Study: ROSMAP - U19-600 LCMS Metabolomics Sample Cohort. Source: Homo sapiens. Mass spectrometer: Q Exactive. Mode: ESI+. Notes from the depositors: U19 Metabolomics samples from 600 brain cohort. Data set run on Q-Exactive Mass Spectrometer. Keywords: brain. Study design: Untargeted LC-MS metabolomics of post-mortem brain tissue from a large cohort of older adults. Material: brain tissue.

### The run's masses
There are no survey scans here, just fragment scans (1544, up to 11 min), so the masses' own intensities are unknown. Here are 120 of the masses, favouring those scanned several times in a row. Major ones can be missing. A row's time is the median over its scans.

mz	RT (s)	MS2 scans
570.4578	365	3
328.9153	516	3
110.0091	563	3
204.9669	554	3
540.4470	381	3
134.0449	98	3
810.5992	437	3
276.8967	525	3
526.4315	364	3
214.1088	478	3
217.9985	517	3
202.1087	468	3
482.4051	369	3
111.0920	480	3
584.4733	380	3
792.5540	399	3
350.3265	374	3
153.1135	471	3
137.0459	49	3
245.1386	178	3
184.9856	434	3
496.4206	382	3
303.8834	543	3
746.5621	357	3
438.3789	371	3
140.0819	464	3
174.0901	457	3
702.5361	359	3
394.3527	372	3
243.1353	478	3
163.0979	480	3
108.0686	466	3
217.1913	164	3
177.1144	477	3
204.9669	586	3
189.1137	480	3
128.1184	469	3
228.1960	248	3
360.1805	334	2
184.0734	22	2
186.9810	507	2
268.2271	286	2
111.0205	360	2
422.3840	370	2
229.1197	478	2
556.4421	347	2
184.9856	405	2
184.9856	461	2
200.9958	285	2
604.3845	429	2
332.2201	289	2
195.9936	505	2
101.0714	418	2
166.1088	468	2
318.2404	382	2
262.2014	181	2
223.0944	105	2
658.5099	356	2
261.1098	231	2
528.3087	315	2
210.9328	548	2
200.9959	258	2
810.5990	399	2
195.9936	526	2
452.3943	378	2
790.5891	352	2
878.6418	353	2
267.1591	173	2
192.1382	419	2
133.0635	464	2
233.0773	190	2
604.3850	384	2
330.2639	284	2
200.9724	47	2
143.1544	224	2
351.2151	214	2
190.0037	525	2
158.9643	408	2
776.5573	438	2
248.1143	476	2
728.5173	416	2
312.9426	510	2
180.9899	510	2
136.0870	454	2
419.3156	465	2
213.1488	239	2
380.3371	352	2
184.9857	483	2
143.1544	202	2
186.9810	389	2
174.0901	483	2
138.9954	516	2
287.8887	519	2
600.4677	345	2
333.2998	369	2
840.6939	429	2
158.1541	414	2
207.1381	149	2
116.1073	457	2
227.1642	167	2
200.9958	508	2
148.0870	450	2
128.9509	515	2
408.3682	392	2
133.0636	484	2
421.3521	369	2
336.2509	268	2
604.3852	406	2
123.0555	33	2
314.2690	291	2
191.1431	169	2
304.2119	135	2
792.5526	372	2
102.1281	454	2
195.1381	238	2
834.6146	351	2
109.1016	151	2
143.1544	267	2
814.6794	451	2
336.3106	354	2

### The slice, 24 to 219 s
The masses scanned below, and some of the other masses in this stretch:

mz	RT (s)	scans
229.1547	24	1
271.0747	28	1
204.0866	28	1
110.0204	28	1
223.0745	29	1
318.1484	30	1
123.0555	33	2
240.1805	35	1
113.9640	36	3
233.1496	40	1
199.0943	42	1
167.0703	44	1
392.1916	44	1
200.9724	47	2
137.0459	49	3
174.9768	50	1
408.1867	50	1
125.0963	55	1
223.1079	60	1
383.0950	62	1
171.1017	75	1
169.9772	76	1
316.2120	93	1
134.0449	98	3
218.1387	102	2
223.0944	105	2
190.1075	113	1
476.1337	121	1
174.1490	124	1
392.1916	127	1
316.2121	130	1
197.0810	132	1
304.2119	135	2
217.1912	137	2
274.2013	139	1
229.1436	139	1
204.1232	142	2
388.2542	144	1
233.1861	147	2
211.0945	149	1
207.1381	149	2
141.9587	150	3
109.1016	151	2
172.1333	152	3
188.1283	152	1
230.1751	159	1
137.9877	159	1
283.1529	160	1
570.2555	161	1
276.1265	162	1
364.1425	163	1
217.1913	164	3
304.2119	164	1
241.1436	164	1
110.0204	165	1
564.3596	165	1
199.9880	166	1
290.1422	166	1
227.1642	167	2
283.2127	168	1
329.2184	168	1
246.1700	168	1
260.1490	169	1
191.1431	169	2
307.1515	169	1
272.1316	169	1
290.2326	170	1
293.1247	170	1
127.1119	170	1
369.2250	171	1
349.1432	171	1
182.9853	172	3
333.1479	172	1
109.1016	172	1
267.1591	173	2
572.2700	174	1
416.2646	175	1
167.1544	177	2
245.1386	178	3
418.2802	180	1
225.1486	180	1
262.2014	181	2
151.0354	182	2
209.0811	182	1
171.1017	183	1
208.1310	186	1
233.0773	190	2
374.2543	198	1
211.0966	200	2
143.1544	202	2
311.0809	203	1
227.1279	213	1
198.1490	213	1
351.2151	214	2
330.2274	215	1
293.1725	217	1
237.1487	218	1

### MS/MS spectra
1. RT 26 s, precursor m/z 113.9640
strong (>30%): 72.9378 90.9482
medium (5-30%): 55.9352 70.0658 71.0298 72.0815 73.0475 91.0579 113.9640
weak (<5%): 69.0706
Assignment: Likely iron adduct ion: FeC2H4NO+. Confidence 0.97.

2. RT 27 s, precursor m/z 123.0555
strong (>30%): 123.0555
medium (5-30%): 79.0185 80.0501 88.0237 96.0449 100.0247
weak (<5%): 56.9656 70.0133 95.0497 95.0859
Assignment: [M+H]+ of C6H6N2O, probably Nicotinamide, NC(=O)c1cccnc1.

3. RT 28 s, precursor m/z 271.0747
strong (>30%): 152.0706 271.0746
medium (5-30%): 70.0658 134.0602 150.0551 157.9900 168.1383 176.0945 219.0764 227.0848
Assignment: Ion C11H15N2O4S+, likely [M+H]+ of C11H14N2O4S; structure open. Confidence 0.77.
Peaks: m/z 70.0658 C4H8N+; m/z 134.0602 C8H8NO+; m/z 150.0551 C8H8NO2+; m/z 152.0706 C8H10NO2+; m/z 176.0945 C10H12N2O+•; m/z 219.0764 C11H11N2O3+; m/z 227.0848 C10H15N2O2S+ (loss of CO2); m/z 271.0746 C11H15N2O4S+ precursor
Chance of each structure for C11H14N2O4S [M+H]+: Cc1ncc(CO)c(C2NC(C(=O)O)CS2)c1O 23%; Cc1ncc(CO)c(C=NC(CS)C(=O)O)c1O (in silico) 4%; not listed 73%

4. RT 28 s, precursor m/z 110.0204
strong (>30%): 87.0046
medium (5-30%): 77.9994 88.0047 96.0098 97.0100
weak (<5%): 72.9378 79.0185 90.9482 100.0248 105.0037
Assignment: Likely inorganic or metal-containing ion. A better scan would help confirm this. Confidence 0.89.

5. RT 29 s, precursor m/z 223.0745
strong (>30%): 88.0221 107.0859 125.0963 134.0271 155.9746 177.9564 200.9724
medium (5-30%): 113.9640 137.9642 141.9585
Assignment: [M+H]+ of C7H14N2O4S, probably Cystathionine, NC(CCSCC(N)C(=O)O)C(=O)O. Much of the strong signal is not assigned to this ion.

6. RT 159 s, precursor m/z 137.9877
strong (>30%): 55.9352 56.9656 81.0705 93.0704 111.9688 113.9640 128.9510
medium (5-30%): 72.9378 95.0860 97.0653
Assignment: Likely inorganic or metal-containing ion. Confidence 0.80.

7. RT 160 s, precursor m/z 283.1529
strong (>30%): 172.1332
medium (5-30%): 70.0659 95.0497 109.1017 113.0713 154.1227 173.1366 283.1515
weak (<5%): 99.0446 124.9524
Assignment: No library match. No formula scored well. By mass alone: 172.1332 C9H18NO2+, 154.1227 C9H16NO+, 113.0713 C5H9N2O+, 109.1017 C8H13+, 95.0497 C6H7O+.

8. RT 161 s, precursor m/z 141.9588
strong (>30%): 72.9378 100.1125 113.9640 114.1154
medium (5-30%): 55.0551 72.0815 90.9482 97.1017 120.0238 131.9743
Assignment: Likely inorganic or metal-containing ion. Confidence 0.80.

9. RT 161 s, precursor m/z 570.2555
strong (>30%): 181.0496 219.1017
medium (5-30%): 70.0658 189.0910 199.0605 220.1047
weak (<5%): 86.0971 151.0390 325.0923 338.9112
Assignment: Tentatively 5'-Methoxyisolariciresinol 3alpha-O-beta-glucopyranoside, COc1cc2c(cc1O)C(c1cc(OC)c(O)c(OC)c1)C(COC1OC(CO)C(O)C(O)C1O)C(CO)C2 or a related isomer (C27H36O12, [M+NH4]+). Confidence 0.52. Class: Lignan glycosides.
Peaks: m/z 181.0496 C9H9O4+; m/z 189.0910 C12H13O2+; m/z 199.0605 C9H11O5+; m/z 219.1017 C13H15O3+
Chance of each structure for C27H36O12 [M+NH4]+: 5'-Methoxyisolariciresinol 3alpha-O-beta-glucopyranoside, COc1cc2c(cc1O)C(c1cc(OC)c(O)c(OC)c1)C(COC1OC(CO)C(O)C(O)C1O)C(CO)C2 17%; Lyoniside, COc1cc(C2c3c(cc(OC)c(O)c3OC)CC(CO)C2COC2OCC(O)C(O)C2O)cc(OC)c1O 13%; not listed 70%

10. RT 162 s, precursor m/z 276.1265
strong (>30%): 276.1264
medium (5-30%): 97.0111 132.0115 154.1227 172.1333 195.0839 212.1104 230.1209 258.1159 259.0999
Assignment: [M+H]+ of C12H21NO4S; best candidate, uncertain: 2-(7-carboxyheptyl)-1,3-thiazolidine-4-carboxylic acid, O=C(O)CCCCCCCC1NC(C(=O)O)CS1. Confidence 0.68. Class: Carboxylic acids and derivatives.
Peaks: m/z 97.0111 C5H5S+; m/z 132.0115 C4H6NO2S+; m/z 154.1227 C9H16NO+; m/z 172.1333 C9H18NO2+; m/z 195.0839 C11H15OS+; m/z 212.1104 C11H18NOS+ (loss of CH2O2 + H2O); m/z 230.1209 C11H20NO2S+ (loss of CH2O2); m/z 258.1159 C12H20NO3S+ (loss of H2O); m/z 259.0999 C12H19O4S+ (loss of NH3); m/z 276.1264 C12H22NO4S+ precursor
Chance of each structure for C12H21NO4S [M+H]+: 2-(7-carboxyheptyl)-1,3-thiazolidine-4-carboxylic acid, O=C(O)CCCCCCCC1NC(C(=O)O)CS1 68%; not listed 32%

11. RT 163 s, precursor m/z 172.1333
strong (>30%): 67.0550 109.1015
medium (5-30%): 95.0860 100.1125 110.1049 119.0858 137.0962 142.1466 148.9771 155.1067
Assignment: Ion C9H18NO2+, likely [M+NH4]+ of C9H14O2; structure open. Confidence 0.89.
Peaks: m/z 67.0550 C5H7+; m/z 95.0860 C7H11+ (loss of C2H7NO2); m/z 109.1015 C8H13+ (loss of CH5NO2); m/z 119.0858 C9H11+ (loss of 2 H2O + NH3); m/z 137.0962 C9H13O+ (loss of H2O + NH3); m/z 155.1067 C9H15O2+ (loss of NH3)

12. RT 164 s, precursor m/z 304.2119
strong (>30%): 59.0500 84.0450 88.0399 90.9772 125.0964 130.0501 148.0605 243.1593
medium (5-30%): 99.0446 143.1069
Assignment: Best ion formula, uncertain: C15H30NO5+. Confidence 0.63.
Peaks: m/z 59.0500 C3H7O+; m/z 99.0446 C5H7O2+; m/z 125.0964 C8H13O+; m/z 143.1069 C8H15O2+; m/z 243.1593 C13H23O4+ (loss of C2H7NO)

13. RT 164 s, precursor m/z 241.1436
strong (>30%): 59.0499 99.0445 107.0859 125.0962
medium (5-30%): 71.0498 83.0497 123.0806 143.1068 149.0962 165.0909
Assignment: Ion C13H21O4+, likely [M+H]+ of C13H20O4; structure open. Confidence 0.85.
Peaks: m/z 59.0499 C3H7O+; m/z 71.0498 C4H7O+; m/z 83.0497 C5H7O+; m/z 99.0445 C5H7O2+; m/z 107.0859 C8H11+; m/z 123.0806 C8H11O+; m/z 125.0962 C8H13O+; m/z 143.1068 C8H15O2+ (loss of C5H6O2); m/z 149.0962 C10H13O+ (loss of C3H8O3); m/z 165.0909 C10H13O2+ (loss of C3H8O2)
Chance of each structure for C13H20O4 [M+H]+: 6,6-dimethylundecane-2,5,7,10-tetrone, CC(=O)CCC(=O)C(C)(C)C(=O)CCC(C)=O (in silico) 13%; tridecane-2,5,9,12-tetrone, CC(=O)CCC(=O)CCCC(=O)CCC(C)=O 8%; CC12CCC3(OO1)C(C)(C)CCC(=O)C3(C)O2 3%; not listed 76%

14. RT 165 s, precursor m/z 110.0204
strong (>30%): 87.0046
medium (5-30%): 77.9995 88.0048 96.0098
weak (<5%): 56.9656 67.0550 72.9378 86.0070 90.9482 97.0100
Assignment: Likely inorganic or metal-containing ion. A better scan would help confirm this. Confidence 0.89.

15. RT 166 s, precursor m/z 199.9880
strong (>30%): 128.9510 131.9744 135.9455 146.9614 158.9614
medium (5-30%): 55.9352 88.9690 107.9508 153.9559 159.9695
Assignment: Likely inorganic or metal-containing ion. Confidence 0.80.

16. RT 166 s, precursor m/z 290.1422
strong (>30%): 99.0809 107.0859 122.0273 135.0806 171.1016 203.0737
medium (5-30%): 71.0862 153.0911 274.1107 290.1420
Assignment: Ion C13H24NO4S+, likely [M+H]+ of C13H23NO4S; structure open. Confidence 0.71. Class: Carboxylic acids and derivatives.
Peaks: m/z 71.0862 C5H11+; m/z 99.0809 C6H11O+; m/z 107.0859 C8H11+; m/z 122.0273 C3H8NO2S+; m/z 135.0806 C9H11O+; m/z 153.0911 C9H13O2+; m/z 171.1016 C9H15O3+; m/z 203.0737 C9H15O3S+ (loss of C4H9NO); m/z 274.1107 C12H20NO4S+ (loss of CH4); m/z 290.1420 C13H24NO4S+ precursor

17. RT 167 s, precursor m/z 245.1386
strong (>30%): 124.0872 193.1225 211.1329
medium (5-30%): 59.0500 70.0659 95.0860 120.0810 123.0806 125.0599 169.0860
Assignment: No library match. No formula scored well. By mass alone: 125.0599 C7H9O2+, 124.0872 C6H10N3+, 123.0806 C8H11O+, 120.0810 C8H10N+, 95.0860 C7H11+.

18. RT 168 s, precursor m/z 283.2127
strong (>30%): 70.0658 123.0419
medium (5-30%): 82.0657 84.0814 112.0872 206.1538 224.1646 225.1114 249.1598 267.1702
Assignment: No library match. No formula scored well. By mass alone: 112.0872 C5H10N3+, 84.0814 C5H10N+, 82.0657 C5H8N+.

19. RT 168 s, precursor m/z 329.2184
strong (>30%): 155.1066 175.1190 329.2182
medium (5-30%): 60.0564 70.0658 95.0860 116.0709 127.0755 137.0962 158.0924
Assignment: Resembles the [M+H]+ spectrum of a known compound (CCCC=CC(=O)NC(CCCNC(=N)N)C(=O)O, m/z 271.1765); the precursor differs by +C3H6O. (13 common, 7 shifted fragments) Ion C15H29N4O4+, neutral C15H28N4O4. The link is tentative.
Peaks: m/z 70.0658 C4H8N+; m/z 116.0709 C5H10NO2+; m/z 137.0962 C9H13O+; m/z 155.1066 C9H15O2+; m/z 158.0924 C6H12N3O2+; m/z 175.1190 C6H15N4O2+; m/z 329.2182 C15H29N4O4+ precursor

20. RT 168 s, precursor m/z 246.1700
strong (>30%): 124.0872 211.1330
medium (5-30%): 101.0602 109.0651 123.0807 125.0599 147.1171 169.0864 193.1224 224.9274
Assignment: Ion C12H24NO4+, likely [M+NH4]+ of C12H20O4; structure open. Confidence 0.73.
Peaks: m/z 101.0602 C5H9O2+; m/z 109.0651 C7H9O+; m/z 123.0807 C8H11O+; m/z 125.0599 C7H9O2+; m/z 147.1171 C11H15+; m/z 169.0864 C9H13O3+; m/z 193.1224 C12H17O2+ (loss of 2 H2O + NH3); m/z 211.1330 C12H19O3+ (loss of H2O + NH3)

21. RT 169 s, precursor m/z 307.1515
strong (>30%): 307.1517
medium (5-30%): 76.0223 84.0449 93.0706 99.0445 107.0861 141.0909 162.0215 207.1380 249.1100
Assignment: Best ion formula, uncertain: C15H24NaO5+. A better scan would help confirm this. Confidence 0.83.
Peaks: m/z 93.0706 C7H9+; m/z 99.0445 C5H7O2+; m/z 107.0861 C8H11+; m/z 141.0909 C8H13O2+; m/z 207.1380 C13H19O2+; m/z 249.1100 C12H18NaO4+ (loss of C3H6O); m/z 307.1517 C15H24NaO5+ precursor

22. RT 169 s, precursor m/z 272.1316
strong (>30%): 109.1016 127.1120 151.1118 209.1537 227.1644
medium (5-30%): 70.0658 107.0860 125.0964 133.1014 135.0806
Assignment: Comes out with scan 16, and together they fit one molecule, C13H23NO4S, as [M+H]+ there and [M+H-H2O]+ here. That would make the ion C13H22NO3S+.
Peaks: m/z 70.0658 C4H8N+; m/z 107.0860 C8H11+; m/z 109.1016 C8H13+; m/z 125.0964 C8H13O+; m/z 127.1120 C8H15O+; m/z 133.1014 C10H13+; m/z 135.0806 C9H11O+; m/z 151.1118 C10H15O+; m/z 209.1537 C13H21O2+ (loss of HNOS)

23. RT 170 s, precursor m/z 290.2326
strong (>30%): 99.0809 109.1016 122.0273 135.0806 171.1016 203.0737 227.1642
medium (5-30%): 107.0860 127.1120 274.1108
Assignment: Ion C15H32NO4+, likely [M+NH4]+ of C15H28O4; structure open. Confidence 0.83.
Peaks: m/z 99.0809 C6H11O+; m/z 107.0860 C8H11+; m/z 109.1016 C8H13+; m/z 127.1120 C8H15O+; m/z 135.0806 C9H11O+; m/z 227.1642 C13H23O3+

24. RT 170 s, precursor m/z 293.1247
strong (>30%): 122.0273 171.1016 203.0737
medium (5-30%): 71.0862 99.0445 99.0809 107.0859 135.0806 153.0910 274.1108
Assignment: Ion C12H22NO5S+, likely [M+H]+ of C12H21NO5S; structure open. Confidence 0.81. Class: Carboxylic acids and derivatives. What was isolated is the M+1 isotope of that ion.

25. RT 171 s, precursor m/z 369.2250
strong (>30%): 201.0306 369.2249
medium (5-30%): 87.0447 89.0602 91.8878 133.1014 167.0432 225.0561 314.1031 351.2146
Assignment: Best ion formula, uncertain: C18H34NaO6+. A better scan would help confirm this.

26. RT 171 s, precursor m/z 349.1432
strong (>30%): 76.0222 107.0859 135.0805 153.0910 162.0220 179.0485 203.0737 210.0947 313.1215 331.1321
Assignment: Ion C14H25N2O6S+, likely [M+H]+ of C14H24N2O6S; structure open. Confidence 0.90.
Peaks: m/z 76.0222 C2H6NS+; m/z 107.0859 C8H11+; m/z 135.0805 C9H11O+; m/z 153.0910 C9H13O2+; m/z 162.0220 C5H8NO3S+; m/z 179.0485 C5H11N2O3S+; m/z 203.0737 C9H15O3S+; m/z 210.0947 C11H16NOS+; m/z 313.1215 C14H21N2O4S+ (loss of 2 H2O); m/z 331.1321 C14H23N2O5S+ (loss of H2O)
Chance of each structure for C14H24N2O6S [M+H]+: CCCCCC(=O)C(CC(=O)O)SCC(N)C(=O)NCC(=O)O (in silico) 10%; not listed 90%

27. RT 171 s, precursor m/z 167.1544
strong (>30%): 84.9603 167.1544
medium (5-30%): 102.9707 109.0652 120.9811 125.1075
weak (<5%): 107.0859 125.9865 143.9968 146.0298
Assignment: Best ion formula, uncertain: C10H19N2+. The call may need more than this one scan. Much of the strong signal is not assigned to this ion.

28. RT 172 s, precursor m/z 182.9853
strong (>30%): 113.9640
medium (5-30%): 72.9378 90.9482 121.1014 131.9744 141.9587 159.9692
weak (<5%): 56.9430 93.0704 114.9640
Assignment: Likely inorganic or metal-containing ion. Confidence 0.80.

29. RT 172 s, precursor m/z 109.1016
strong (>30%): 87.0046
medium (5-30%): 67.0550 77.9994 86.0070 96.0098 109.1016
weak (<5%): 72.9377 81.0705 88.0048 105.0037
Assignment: Ion formula C8H13+; adduct and structure open. A better scan would help confirm this. Much of the strong signal is not assigned to this ion.

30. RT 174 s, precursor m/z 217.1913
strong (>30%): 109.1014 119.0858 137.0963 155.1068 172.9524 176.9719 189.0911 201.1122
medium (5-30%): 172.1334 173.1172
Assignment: Best ion formula, uncertain: C11H25N2O2+. This ion alone may not settle the call. Much of the strong signal is not assigned to this ion.

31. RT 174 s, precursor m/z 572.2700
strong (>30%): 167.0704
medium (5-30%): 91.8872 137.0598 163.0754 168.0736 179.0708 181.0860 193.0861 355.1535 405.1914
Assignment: Tentatively Ssioriside, COc1cc(CC(CO)C(COC2OCC(O)C(O)C2O)Cc2cc(OC)c(O)c(OC)c2)cc(OC)c1O or a related isomer (C27H38O12, [M+NH4]+). Confidence 0.65. Class: Lignan glycosides.
Peaks: m/z 137.0598 C8H9O2+; m/z 163.0754 C10H11O2+; m/z 167.0704 C9H11O3+; m/z 179.0708 C10H11O3+; m/z 181.0860 C10H13O3+; m/z 193.0861 C11H13O3+; m/z 405.1914 C22H29O7+

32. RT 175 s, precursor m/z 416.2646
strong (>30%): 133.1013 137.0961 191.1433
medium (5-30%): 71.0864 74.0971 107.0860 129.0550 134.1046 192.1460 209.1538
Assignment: Best ion formula, uncertain: C21H38NO7+. Confidence 0.76.
Peaks: m/z 71.0864 C5H11+; m/z 107.0860 C8H11+; m/z 129.0550 C6H9O3+; m/z 133.1013 C10H13+; m/z 137.0961 C9H13O+; m/z 191.1433 C13H19O+; m/z 209.1538 C13H21O2+

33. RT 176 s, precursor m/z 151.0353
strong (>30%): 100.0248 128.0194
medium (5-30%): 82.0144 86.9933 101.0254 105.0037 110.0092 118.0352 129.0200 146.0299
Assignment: Likely magnesium adduct ion: MgC5H7N2O2+. Confidence 0.79.

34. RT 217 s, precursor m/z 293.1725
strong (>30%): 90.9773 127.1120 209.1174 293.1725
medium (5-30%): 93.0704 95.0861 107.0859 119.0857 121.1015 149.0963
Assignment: Ion formula C15H26NaO4+; adduct and structure open. This ion alone may not settle the call. Confidence 0.95.
Peaks: m/z 93.0704 C7H9+; m/z 95.0861 C7H11+; m/z 107.0859 C8H11+; m/z 119.0857 C9H11+; m/z 121.1015 C9H13+; m/z 127.1120 C8H15O+; m/z 149.0963 C10H13O+; m/z 209.1174 C12H17O3+; m/z 293.1725 C15H26NaO4+ precursor

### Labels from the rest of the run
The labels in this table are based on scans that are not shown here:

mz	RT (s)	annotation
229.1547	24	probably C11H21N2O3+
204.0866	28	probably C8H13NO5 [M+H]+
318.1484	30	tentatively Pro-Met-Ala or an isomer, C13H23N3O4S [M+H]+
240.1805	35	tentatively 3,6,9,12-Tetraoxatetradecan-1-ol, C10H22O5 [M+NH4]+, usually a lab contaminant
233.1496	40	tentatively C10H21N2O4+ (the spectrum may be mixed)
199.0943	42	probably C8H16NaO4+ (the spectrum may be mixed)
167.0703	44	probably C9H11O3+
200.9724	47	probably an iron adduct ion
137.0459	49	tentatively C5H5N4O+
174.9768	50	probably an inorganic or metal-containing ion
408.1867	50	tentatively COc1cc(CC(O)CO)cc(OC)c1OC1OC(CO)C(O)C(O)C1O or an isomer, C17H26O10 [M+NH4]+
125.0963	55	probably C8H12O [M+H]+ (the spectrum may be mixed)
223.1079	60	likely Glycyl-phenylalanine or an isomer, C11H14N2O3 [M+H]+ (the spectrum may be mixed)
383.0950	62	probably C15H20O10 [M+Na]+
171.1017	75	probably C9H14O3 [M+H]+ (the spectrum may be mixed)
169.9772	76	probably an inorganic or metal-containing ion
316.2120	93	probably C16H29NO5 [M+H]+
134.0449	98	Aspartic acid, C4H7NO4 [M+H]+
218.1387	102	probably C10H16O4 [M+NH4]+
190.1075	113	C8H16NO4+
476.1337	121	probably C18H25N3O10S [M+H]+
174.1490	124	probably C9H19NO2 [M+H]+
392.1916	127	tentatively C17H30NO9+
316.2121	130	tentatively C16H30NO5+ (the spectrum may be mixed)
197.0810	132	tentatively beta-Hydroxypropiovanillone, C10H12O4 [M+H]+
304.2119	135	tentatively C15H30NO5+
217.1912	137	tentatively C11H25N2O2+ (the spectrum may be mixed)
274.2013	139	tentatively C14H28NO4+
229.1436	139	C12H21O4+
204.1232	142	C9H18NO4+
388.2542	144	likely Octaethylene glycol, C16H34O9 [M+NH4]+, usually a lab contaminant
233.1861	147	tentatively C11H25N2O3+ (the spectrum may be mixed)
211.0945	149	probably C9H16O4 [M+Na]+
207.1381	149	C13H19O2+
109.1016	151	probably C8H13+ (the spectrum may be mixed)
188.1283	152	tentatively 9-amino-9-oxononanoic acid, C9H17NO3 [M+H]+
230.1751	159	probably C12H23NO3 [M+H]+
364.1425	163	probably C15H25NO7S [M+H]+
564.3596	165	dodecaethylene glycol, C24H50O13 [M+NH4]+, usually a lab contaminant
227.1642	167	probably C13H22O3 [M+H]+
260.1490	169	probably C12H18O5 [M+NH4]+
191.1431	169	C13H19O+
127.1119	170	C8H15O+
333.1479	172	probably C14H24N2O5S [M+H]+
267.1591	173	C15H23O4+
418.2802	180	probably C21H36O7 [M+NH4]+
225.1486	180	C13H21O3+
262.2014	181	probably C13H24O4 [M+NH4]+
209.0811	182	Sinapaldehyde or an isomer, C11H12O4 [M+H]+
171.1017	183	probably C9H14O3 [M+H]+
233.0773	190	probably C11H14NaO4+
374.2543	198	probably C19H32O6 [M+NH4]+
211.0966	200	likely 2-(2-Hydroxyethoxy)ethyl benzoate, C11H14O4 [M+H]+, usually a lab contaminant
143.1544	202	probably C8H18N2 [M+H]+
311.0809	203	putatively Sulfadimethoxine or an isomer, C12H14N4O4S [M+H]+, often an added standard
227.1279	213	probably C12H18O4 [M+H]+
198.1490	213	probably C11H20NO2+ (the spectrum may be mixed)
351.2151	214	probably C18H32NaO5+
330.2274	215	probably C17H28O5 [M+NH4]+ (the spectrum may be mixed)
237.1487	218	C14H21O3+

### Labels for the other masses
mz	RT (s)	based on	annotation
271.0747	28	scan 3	probably C11H14N2O4S [M+H]+
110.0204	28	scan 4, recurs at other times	probably an inorganic or metal-containing ion (perhaps background, or a peak's tail)
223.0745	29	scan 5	likely Cystathionine, C7H14N2O4S [M+H]+ (the spectrum may be mixed)
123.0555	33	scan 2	likely Nicotinamide, C6H6N2O [M+H]+
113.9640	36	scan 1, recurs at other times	probably an iron adduct ion (perhaps background, or a peak's tail)
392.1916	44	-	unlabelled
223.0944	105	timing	probably [M+Na]+ of the molecule that gives 218.1387 (C10H16O4)
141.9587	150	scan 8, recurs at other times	probably an inorganic or metal-containing ion (perhaps background, or a peak's tail)
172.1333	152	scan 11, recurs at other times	probably C9H14O2 [M+NH4]+ (perhaps background, or a peak's tail)
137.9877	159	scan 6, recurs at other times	probably an inorganic or metal-containing ion (perhaps background, or a peak's tail)
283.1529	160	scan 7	unlabelled
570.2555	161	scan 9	tentatively 5'-Methoxyisolariciresinol 3alpha-O-beta-glucopyranoside or an isomer, C27H36O12 [M+NH4]+
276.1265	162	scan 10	tentatively 2-(7-carboxyheptyl)-1,3-thiazolidine-4-carboxylic acid, C12H21NO4S [M+H]+
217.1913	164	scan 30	tentatively C11H25N2O2+ (the spectrum may be mixed)
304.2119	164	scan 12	tentatively C15H30NO5+
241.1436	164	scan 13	probably C13H20O4 [M+H]+
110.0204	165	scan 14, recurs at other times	probably an inorganic or metal-containing ion (perhaps background, or a peak's tail)
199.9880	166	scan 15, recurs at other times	probably an inorganic or metal-containing ion (perhaps background, or a peak's tail)
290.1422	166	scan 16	probably C13H23NO4S [M+H]+
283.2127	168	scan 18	unlabelled
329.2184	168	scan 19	probably C15H28N4O4 [M+H]+
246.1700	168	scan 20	probably C12H20O4 [M+NH4]+
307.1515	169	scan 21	tentatively C15H24NaO5+
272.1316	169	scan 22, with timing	probably [M+H-H2O]+ of the molecule that gives 290.1422 (C13H23NO4S)
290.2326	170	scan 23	probably C15H28O4 [M+NH4]+
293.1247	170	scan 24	perhaps an isotope peak of C12H22NO5S+
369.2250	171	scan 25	tentatively C18H34NaO6+
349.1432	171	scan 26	probably C14H24N2O6S [M+H]+
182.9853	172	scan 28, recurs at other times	probably an inorganic or metal-containing ion (perhaps background, or a peak's tail)
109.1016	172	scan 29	probably C8H13+ (the spectrum may be mixed)
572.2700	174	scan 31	tentatively Ssioriside or an isomer, C27H38O12 [M+NH4]+
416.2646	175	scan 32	tentatively C21H38NO7+
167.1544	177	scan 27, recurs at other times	tentatively C10H19N2+ (the spectrum may be mixed) (perhaps background, or a peak's tail)
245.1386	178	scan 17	unlabelled
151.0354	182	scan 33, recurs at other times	probably a magnesium adduct ion (perhaps background, or a peak's tail)
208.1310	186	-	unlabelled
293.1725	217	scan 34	probably C15H26NaO4+

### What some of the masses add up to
- At 102 s, 2 masses probably come from one molecule, C10H16O4: 218.1387 [M+NH4]+ and 223.0944 [M+Na]+.
- At 166 s, 2 masses probably come from one molecule, C13H23NO4S: 290.1422 [M+H]+ and 272.1316 [M+H-H2O]+.